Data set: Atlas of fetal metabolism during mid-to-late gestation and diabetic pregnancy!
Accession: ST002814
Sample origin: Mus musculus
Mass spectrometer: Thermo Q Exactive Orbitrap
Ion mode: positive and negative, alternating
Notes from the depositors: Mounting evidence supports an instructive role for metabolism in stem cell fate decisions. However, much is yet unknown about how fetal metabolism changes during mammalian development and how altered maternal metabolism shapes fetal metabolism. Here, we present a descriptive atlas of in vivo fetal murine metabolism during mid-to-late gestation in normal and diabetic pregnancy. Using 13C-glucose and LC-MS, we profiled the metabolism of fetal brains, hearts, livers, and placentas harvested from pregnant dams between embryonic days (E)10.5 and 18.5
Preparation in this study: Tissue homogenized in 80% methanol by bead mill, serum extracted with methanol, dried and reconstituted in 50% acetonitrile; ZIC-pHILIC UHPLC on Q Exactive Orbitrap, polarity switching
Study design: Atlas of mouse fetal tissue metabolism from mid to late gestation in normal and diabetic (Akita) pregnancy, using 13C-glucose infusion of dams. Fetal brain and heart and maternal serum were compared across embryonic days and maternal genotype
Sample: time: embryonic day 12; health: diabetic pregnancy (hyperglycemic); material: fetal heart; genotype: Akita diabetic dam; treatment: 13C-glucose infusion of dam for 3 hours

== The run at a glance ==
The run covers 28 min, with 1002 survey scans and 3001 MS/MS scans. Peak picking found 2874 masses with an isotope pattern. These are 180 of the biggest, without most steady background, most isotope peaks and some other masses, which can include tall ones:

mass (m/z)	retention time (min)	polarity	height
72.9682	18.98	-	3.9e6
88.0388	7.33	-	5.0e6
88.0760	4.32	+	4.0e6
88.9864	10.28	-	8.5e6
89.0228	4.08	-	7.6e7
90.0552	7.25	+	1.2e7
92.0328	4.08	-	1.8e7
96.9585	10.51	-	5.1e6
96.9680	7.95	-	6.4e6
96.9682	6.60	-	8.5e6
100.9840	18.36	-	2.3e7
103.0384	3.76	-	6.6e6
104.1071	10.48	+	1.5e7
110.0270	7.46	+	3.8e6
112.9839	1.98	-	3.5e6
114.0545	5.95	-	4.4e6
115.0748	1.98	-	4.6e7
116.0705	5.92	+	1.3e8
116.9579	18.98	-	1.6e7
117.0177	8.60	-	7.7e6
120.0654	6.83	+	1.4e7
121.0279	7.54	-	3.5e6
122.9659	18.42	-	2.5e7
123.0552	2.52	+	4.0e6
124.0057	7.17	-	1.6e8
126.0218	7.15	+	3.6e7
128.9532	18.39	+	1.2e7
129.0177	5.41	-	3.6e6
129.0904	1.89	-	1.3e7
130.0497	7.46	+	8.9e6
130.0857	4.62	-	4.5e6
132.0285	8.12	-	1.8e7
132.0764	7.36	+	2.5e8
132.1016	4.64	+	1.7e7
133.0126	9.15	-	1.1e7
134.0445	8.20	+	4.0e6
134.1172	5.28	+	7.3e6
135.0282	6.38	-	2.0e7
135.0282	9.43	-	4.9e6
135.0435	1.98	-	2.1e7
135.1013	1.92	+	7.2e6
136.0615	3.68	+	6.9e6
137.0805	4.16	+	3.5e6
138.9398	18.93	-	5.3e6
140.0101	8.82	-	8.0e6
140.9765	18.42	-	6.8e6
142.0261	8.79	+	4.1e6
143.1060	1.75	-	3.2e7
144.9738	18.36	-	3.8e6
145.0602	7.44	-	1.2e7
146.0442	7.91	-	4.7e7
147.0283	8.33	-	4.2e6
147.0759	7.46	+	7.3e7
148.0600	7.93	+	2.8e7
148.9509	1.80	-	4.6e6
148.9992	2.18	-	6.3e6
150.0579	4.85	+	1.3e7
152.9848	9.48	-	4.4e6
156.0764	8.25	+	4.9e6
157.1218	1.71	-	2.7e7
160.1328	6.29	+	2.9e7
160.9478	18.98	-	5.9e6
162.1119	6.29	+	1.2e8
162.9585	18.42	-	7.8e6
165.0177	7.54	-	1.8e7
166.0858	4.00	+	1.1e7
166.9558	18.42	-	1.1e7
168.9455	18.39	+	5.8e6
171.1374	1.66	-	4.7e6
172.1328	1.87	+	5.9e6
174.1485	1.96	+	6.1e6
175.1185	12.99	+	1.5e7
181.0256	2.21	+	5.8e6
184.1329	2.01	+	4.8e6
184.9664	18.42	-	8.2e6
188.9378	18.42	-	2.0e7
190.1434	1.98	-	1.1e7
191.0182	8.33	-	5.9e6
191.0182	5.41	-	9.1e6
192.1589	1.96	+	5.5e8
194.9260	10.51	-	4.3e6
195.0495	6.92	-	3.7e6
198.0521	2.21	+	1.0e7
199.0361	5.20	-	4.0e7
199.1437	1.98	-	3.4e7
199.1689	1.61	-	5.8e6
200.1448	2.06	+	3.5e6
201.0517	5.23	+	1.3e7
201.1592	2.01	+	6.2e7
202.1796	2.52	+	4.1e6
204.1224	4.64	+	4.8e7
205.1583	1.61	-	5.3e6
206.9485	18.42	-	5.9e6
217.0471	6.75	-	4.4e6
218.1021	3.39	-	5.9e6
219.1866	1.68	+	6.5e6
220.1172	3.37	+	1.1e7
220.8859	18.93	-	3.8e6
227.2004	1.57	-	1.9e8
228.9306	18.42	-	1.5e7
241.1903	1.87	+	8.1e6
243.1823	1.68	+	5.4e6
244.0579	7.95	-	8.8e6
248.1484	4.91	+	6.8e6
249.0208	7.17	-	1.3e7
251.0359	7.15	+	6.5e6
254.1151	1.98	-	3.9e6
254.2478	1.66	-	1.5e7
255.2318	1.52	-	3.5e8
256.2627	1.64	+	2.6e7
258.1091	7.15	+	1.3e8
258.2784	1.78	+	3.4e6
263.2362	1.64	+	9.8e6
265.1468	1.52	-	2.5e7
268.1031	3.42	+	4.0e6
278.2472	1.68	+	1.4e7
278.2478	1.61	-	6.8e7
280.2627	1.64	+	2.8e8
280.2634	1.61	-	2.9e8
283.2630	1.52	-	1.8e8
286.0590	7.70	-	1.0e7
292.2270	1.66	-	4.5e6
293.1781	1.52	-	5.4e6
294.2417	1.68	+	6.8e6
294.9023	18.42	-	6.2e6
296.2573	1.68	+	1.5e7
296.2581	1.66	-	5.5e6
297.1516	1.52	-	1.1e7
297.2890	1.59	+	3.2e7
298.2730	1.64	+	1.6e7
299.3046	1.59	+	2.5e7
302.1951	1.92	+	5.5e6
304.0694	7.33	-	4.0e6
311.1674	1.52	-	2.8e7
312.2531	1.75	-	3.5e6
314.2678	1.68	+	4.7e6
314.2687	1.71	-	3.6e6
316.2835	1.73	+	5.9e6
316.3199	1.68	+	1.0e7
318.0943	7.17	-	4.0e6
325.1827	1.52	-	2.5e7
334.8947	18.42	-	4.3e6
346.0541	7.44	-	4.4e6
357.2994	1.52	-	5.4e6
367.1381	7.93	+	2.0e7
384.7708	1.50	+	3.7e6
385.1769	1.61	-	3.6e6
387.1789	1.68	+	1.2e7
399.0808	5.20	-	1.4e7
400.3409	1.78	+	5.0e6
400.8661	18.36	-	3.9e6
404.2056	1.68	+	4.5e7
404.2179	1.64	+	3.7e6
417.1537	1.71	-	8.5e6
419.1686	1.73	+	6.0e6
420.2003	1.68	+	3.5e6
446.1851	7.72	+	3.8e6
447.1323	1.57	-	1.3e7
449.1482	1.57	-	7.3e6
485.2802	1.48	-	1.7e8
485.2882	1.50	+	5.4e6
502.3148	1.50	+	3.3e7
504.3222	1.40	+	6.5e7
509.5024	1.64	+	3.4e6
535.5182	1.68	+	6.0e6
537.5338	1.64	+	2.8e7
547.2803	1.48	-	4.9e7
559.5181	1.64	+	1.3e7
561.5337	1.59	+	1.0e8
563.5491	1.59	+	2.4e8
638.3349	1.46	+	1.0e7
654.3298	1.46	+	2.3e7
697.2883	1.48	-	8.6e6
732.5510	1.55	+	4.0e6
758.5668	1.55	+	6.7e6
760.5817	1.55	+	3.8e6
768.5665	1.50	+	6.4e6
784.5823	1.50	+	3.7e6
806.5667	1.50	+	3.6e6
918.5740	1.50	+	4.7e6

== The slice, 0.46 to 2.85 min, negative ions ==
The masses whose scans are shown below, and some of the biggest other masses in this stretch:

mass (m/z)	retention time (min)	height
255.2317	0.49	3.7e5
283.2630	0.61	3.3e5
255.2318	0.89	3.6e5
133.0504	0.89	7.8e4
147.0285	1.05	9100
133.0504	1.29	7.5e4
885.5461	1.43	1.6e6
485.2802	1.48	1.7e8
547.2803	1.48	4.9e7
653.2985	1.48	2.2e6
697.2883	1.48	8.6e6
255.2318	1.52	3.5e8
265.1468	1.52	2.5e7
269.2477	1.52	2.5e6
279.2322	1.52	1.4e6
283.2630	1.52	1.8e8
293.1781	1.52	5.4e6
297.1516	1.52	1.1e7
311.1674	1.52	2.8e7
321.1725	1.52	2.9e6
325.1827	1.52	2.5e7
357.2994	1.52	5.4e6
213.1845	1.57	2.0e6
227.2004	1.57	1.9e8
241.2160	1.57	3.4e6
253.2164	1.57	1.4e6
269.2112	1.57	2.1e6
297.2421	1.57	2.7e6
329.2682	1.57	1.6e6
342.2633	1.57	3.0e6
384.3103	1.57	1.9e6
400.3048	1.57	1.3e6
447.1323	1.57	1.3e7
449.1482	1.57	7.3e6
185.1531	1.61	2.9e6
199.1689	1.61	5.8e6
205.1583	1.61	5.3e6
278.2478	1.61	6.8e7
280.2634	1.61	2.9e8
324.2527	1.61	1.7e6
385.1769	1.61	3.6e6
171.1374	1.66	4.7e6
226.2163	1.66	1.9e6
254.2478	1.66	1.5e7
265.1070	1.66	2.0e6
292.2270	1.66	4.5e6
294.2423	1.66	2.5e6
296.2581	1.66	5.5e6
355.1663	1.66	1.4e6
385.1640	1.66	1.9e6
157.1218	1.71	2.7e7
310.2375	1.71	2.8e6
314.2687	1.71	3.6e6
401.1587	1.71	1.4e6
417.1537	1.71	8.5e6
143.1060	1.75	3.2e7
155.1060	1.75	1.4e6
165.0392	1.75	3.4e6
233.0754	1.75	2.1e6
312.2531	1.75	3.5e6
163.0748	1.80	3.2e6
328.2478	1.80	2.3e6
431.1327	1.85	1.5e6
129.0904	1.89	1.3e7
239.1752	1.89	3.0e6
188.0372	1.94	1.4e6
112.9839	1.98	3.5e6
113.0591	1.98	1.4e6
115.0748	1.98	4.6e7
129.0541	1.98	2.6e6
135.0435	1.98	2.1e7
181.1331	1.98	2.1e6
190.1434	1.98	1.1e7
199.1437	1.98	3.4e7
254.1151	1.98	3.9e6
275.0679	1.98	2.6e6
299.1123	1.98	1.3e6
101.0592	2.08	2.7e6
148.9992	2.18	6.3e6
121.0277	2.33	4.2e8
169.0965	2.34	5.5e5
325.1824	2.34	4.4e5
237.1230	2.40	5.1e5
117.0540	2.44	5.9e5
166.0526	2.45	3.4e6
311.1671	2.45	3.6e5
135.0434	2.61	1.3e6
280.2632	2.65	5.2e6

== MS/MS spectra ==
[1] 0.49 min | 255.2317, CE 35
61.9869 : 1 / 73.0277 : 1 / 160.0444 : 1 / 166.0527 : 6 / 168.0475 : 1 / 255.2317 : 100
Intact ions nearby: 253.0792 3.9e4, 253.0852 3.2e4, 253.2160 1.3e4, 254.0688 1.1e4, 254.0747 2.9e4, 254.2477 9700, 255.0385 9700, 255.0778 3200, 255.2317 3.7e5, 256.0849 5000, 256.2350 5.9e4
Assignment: Best ion formula, uncertain: C16H31O2-.

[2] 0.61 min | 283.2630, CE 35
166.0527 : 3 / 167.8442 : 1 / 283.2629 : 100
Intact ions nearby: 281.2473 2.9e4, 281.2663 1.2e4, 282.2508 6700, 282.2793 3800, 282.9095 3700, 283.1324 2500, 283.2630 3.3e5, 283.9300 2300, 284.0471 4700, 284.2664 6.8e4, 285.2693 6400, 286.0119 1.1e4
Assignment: The ion is C18H35O2-. This scan alone may not settle the call.

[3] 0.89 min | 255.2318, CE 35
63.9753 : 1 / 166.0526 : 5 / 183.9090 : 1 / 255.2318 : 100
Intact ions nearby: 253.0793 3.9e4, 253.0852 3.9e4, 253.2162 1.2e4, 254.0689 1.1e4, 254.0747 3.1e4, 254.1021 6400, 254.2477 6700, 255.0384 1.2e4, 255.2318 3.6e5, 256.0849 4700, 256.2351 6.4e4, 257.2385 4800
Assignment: Best ion formula, uncertain: C16H31O2-.

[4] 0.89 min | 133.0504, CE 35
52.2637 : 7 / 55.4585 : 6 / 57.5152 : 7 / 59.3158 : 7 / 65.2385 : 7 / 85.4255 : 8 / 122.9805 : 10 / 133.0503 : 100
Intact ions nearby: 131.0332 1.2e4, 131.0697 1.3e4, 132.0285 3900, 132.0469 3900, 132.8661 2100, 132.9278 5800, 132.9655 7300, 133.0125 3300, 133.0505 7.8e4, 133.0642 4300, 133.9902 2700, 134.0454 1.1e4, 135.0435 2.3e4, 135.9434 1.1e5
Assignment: Best ion formula, uncertain: C5H9O4-. This scan alone may not settle the call.

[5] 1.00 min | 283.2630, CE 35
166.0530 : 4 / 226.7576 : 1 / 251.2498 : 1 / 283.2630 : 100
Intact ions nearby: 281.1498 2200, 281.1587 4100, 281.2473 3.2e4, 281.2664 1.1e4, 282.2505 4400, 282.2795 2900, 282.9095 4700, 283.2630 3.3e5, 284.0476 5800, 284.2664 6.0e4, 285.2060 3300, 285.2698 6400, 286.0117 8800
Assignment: Best ion formula, uncertain: C18H35O2-.

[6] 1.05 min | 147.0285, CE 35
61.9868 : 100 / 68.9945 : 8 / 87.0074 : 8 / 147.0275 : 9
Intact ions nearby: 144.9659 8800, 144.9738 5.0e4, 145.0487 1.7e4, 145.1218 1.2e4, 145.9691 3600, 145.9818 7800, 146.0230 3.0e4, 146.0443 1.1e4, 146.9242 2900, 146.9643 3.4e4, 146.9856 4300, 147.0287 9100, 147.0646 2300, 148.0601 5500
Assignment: Best ion formula, uncertain: C5H7O5-. This scan alone may not settle the call. Some main peaks are unassigned, so the spectrum may be mixed. The spectrum may be mixed.

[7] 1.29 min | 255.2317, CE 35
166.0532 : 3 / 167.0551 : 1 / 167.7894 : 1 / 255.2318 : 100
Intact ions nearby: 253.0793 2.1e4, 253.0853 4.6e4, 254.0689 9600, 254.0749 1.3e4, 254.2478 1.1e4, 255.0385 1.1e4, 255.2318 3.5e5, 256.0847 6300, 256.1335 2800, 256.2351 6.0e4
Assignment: Best ion formula, uncertain: C16H31O2-.

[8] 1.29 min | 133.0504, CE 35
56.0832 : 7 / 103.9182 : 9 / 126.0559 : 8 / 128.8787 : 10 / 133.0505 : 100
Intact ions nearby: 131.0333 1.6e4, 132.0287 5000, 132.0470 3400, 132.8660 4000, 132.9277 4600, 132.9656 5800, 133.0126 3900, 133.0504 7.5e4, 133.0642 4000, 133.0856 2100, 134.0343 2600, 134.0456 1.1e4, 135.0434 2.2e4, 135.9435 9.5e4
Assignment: Best ion formula, uncertain: C5H9O4-.

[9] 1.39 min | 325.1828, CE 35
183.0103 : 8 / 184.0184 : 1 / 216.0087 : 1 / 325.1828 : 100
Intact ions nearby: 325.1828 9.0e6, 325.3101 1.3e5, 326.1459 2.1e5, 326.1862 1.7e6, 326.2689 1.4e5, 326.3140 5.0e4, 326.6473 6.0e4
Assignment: The ion is C18H29O3S-. This scan alone may not settle the call.

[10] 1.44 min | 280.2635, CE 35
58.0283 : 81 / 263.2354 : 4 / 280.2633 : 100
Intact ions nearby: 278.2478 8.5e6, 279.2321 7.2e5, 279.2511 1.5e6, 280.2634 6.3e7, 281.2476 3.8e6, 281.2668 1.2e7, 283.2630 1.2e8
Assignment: The ion is C18H34NO-.

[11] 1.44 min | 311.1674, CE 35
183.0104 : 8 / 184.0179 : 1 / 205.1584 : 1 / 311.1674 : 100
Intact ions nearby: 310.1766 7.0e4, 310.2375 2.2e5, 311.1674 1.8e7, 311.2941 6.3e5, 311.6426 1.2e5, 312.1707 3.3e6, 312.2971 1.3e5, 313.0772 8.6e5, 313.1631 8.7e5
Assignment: Best ion formula, uncertain: C17H27O3S-.

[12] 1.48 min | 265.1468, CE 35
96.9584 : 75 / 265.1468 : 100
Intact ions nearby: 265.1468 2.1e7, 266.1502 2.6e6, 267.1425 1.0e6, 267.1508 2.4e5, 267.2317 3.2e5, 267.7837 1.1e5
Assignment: Best ion formula, uncertain: C12H25O4S-. This scan alone may not settle the call.

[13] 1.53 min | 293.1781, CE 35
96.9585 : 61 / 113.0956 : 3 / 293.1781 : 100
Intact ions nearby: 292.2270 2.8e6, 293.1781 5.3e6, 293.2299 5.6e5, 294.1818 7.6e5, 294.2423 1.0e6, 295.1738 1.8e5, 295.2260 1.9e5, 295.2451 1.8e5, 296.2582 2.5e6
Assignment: Best ion formula, uncertain: C14H29O4S-. The call may need more than this one scan.

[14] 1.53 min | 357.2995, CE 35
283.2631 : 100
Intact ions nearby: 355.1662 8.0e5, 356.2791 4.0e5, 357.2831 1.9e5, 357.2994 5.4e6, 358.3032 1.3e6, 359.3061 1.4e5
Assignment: The ion is C21H41O4-. This scan alone may not settle the call.

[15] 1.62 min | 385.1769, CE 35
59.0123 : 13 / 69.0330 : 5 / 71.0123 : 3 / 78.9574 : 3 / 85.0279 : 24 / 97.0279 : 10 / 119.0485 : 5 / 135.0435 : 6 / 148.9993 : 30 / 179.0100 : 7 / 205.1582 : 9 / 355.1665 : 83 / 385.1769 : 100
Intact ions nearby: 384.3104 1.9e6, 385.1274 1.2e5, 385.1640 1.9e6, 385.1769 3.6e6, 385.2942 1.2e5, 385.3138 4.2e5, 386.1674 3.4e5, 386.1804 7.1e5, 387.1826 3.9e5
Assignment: Reads as metal adduct ion.

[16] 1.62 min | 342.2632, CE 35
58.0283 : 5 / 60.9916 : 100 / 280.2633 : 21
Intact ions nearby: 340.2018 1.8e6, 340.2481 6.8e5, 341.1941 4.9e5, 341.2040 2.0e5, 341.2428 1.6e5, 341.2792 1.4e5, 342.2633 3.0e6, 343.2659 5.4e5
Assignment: The ion is C19H36NO4-. Another ion of the same compound would help confirm this. Some main peaks are unassigned, so the spectrum may be mixed.

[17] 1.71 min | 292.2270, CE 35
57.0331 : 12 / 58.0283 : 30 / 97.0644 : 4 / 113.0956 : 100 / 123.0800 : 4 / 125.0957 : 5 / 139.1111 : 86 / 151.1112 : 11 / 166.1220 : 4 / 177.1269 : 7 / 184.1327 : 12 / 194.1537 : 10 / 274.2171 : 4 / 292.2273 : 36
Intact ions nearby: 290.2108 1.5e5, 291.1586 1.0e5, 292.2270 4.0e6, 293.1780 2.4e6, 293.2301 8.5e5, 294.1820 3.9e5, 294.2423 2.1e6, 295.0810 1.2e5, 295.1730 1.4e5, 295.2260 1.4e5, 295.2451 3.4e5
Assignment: The ion is C18H30NO2-. Some main peaks are unassigned, so the spectrum may be mixed.

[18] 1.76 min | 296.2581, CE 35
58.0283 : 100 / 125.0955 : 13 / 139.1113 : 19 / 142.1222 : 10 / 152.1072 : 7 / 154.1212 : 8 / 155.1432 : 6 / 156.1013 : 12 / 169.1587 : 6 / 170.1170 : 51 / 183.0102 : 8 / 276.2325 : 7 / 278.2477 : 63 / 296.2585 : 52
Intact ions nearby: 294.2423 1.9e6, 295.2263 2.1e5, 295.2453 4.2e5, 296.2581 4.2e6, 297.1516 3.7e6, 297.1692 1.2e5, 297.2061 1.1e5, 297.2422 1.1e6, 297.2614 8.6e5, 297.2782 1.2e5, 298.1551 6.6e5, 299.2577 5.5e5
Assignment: The ion is C18H34NO2-.

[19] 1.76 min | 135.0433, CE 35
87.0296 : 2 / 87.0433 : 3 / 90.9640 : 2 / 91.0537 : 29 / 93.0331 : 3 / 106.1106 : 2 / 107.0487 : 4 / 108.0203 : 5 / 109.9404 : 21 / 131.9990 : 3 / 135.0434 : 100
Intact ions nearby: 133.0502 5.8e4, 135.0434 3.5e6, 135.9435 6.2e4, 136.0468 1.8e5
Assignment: Precursor loses CO to 107.0487, C2H2O to 93.0331, CO2 to 91.0537. Low-mass fragments fit 108.0203 C4H2N3O-. No confident formula. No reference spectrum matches.

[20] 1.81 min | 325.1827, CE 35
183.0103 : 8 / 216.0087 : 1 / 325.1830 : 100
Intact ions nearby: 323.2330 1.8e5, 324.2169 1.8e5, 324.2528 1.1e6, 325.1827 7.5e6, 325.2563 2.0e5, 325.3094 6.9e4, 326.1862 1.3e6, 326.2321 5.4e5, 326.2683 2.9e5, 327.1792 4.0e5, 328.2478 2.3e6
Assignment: The ion is C18H29O3S-.

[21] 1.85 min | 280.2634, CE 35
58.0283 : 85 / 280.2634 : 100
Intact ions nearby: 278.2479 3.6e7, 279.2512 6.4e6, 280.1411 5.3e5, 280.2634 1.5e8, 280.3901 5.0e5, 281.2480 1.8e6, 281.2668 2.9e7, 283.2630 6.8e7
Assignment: C18H34NO-; most likely C18H35NO as [M-H]-. No structure assigned.

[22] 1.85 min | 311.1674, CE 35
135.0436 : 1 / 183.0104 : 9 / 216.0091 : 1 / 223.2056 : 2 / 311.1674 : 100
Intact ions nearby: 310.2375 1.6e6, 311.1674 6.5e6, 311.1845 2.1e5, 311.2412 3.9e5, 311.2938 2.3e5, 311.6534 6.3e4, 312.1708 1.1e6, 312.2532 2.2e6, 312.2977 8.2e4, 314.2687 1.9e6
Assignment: The ion is C17H27O3S-. This scan alone may not settle the call.

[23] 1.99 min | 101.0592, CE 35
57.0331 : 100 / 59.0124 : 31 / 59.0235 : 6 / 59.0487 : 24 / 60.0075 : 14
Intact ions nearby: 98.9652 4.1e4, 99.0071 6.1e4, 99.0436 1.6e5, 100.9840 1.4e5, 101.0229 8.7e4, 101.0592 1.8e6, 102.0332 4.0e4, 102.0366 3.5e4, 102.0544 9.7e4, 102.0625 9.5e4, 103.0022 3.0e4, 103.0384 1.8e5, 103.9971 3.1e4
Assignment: Precursor loses C2H2O to 59.0487, C3H6 to 59.0124. No confident formula. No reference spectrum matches.

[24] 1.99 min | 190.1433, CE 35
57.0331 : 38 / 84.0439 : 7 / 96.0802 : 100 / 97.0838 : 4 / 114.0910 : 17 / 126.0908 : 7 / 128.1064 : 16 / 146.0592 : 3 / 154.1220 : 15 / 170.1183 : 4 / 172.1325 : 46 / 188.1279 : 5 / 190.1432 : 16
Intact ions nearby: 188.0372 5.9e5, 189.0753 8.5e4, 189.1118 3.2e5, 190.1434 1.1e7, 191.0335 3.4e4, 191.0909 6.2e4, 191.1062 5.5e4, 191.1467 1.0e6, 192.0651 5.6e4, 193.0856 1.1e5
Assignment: The ion is C9H20NO3-.

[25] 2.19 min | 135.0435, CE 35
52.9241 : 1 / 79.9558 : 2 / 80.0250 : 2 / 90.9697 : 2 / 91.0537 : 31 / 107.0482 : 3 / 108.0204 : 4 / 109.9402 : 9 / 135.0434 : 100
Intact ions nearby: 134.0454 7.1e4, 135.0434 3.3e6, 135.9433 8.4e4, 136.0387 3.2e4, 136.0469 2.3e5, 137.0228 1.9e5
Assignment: Precursor loses CO2 to 91.0537. Low-mass fragments fit 108.0204 C4H2N3O-, 80.0250 C3H2N3-. No confident formula. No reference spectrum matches.

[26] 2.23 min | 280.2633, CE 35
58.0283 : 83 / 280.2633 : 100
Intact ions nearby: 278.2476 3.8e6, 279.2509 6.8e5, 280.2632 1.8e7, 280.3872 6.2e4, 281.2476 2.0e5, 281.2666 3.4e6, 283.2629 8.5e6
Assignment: Best ion formula, uncertain: C18H34NO-.

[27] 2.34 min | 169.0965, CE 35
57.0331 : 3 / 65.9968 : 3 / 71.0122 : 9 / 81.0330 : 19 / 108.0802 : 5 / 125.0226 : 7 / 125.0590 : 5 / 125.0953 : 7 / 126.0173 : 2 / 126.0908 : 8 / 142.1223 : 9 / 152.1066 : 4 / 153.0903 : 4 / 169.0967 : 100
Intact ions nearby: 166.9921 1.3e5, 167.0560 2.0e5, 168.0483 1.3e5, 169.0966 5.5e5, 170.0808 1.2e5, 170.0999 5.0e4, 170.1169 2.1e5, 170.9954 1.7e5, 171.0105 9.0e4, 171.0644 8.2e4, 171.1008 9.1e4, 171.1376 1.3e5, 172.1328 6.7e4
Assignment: Precursor loses HNCO to 126.0908. No confident formula. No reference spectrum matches.

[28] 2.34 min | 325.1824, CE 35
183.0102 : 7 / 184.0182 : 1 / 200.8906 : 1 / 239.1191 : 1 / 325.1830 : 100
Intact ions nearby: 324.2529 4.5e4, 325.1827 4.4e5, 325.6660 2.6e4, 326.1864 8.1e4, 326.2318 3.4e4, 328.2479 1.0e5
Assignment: Best ion formula, uncertain: C18H29O3S-.

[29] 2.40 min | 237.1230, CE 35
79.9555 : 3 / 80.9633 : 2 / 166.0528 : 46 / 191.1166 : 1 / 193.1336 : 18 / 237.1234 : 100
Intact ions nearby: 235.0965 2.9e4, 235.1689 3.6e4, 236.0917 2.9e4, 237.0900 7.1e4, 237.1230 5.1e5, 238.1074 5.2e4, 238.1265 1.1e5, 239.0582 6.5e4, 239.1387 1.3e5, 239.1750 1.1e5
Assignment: Best ion formula, uncertain: C12H17N2O3-. This scan alone may not settle the call.

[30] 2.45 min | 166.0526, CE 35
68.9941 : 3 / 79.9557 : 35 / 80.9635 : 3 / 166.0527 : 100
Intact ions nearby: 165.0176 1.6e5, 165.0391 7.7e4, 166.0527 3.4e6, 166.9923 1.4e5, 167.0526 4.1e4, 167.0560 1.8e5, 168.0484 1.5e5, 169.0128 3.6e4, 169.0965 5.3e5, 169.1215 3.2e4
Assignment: Reads as inorganic or metal-containing ion. This scan alone may not settle the call.

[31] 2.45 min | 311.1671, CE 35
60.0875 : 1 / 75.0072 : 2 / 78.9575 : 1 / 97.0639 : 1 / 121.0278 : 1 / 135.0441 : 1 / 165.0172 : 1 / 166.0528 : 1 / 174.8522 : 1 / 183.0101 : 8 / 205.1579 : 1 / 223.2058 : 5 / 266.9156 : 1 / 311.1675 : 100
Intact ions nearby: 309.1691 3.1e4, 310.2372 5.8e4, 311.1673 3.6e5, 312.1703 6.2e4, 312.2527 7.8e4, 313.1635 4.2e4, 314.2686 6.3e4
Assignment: The ion is C17H27O3S-. This scan alone may not settle the call.

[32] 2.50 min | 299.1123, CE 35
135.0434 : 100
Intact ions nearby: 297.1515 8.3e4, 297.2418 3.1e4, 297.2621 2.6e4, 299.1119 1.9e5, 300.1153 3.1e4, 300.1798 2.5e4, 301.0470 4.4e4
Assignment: Best ion formula, uncertain: C14H19O7-. Some main peaks are unassigned, so the spectrum may be mixed.

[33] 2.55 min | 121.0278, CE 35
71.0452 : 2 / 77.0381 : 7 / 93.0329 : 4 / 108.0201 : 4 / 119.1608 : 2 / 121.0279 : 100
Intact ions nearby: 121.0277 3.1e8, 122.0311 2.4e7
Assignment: Precursor loses CO to 93.0329, CO2 to 77.0381. Low-mass fragments fit 108.0201 C4H2N3O-. No confident formula. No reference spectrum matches.

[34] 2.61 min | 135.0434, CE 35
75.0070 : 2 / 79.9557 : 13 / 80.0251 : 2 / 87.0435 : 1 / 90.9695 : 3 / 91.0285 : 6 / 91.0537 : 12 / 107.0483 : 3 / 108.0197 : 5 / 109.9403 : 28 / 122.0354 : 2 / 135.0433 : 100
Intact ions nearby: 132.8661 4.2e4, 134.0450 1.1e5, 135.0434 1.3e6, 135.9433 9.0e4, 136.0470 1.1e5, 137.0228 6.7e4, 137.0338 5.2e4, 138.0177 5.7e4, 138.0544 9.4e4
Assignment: Precursor loses CO to 107.0483, CO2 to 91.0537. Low-mass fragments fit 122.0354 C5H4N3O-, 108.0197 C4H2N3O-, 80.0251 C3H2N3-. No confident formula. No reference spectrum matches.

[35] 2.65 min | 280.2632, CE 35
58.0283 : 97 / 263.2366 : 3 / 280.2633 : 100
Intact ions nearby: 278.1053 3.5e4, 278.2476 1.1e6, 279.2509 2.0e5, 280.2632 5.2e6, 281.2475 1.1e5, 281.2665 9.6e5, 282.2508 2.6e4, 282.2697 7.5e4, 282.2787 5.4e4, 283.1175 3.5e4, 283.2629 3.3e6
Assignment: The ion is C18H34NO-.

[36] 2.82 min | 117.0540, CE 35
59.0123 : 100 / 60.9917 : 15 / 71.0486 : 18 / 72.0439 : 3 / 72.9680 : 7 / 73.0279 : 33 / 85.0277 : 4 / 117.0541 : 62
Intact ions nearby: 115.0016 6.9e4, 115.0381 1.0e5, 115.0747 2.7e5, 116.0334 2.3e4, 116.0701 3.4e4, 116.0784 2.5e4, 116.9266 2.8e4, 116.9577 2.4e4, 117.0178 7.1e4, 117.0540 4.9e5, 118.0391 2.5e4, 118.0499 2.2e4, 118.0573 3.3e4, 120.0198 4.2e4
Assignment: Precursor loses CH2O2 to 71.0486, C4H8 to 60.9917. No confident formula. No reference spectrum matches.

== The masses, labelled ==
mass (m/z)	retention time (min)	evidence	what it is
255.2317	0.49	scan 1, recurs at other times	tentatively C16H31O2- (perhaps background, or a peak's tail)
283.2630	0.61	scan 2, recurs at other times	probably C18H35O2- (perhaps background, or a peak's tail)
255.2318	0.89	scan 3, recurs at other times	tentatively C16H31O2- (perhaps background, or a peak's tail)
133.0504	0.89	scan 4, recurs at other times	tentatively C5H9O4- (perhaps background, or a peak's tail)
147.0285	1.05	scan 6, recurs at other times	tentatively C5H7O5- (the spectrum may be mixed) (perhaps background, or a peak's tail)
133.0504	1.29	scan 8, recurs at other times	tentatively C5H9O4- (perhaps background, or a peak's tail)
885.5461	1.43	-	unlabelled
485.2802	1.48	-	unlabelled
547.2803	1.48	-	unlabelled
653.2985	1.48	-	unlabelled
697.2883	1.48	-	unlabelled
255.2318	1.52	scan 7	tentatively C16H31O2-
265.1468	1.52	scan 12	tentatively C12H25O4S-
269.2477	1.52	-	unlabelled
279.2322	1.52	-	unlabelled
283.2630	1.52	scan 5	tentatively C18H35O2-
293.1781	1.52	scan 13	tentatively C14H29O4S-
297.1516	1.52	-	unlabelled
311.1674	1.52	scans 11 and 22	tentatively C17H27O3S-
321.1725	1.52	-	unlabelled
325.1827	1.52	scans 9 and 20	probably C18H29O3S-
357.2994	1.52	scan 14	probably C21H41O4-
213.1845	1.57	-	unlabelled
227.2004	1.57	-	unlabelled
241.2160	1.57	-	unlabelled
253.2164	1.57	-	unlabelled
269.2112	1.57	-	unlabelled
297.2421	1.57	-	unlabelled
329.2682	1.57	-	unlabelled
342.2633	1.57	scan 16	probably C19H36NO4- (the spectrum may be mixed)
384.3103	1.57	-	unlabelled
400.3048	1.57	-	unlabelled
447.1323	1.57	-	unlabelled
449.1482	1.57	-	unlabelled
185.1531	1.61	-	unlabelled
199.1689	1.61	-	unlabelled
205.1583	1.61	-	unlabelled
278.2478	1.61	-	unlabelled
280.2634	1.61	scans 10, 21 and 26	probably C18H35NO [M-H]-
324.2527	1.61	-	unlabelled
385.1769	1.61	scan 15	probably a metal adduct ion
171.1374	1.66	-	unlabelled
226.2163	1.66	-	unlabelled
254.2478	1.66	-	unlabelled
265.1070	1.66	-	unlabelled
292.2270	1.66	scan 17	probably C18H30NO2- (the spectrum may be mixed)
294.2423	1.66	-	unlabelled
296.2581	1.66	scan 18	probably C18H34NO2-
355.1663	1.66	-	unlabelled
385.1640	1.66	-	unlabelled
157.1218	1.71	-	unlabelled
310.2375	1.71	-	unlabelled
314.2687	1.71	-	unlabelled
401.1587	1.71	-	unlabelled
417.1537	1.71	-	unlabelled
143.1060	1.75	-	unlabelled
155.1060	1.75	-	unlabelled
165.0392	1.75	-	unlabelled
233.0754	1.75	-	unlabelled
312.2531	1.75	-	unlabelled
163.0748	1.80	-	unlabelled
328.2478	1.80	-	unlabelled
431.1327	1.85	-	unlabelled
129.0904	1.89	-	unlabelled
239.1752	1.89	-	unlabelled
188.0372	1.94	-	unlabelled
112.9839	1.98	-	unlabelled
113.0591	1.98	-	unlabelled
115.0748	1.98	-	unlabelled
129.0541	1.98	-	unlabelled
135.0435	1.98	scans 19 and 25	unlabelled
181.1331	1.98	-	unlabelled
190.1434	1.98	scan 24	probably C9H20NO3-
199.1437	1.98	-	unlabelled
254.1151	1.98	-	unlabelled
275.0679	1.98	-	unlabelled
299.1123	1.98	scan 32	tentatively C14H19O7- (the spectrum may be mixed)
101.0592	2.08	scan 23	unlabelled
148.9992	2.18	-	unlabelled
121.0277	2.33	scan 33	unlabelled
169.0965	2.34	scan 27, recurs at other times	unlabelled (perhaps background, or a peak's tail)
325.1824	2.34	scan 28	tentatively C18H29O3S-
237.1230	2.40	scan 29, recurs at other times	tentatively C12H17N2O3- (perhaps background, or a peak's tail)
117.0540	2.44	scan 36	unlabelled
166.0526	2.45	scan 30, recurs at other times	probably an inorganic or metal-containing ion (perhaps background, or a peak's tail)
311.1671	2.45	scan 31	probably C17H27O3S-
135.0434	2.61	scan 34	unlabelled
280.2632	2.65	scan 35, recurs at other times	probably C18H34NO- (perhaps background, or a peak's tail)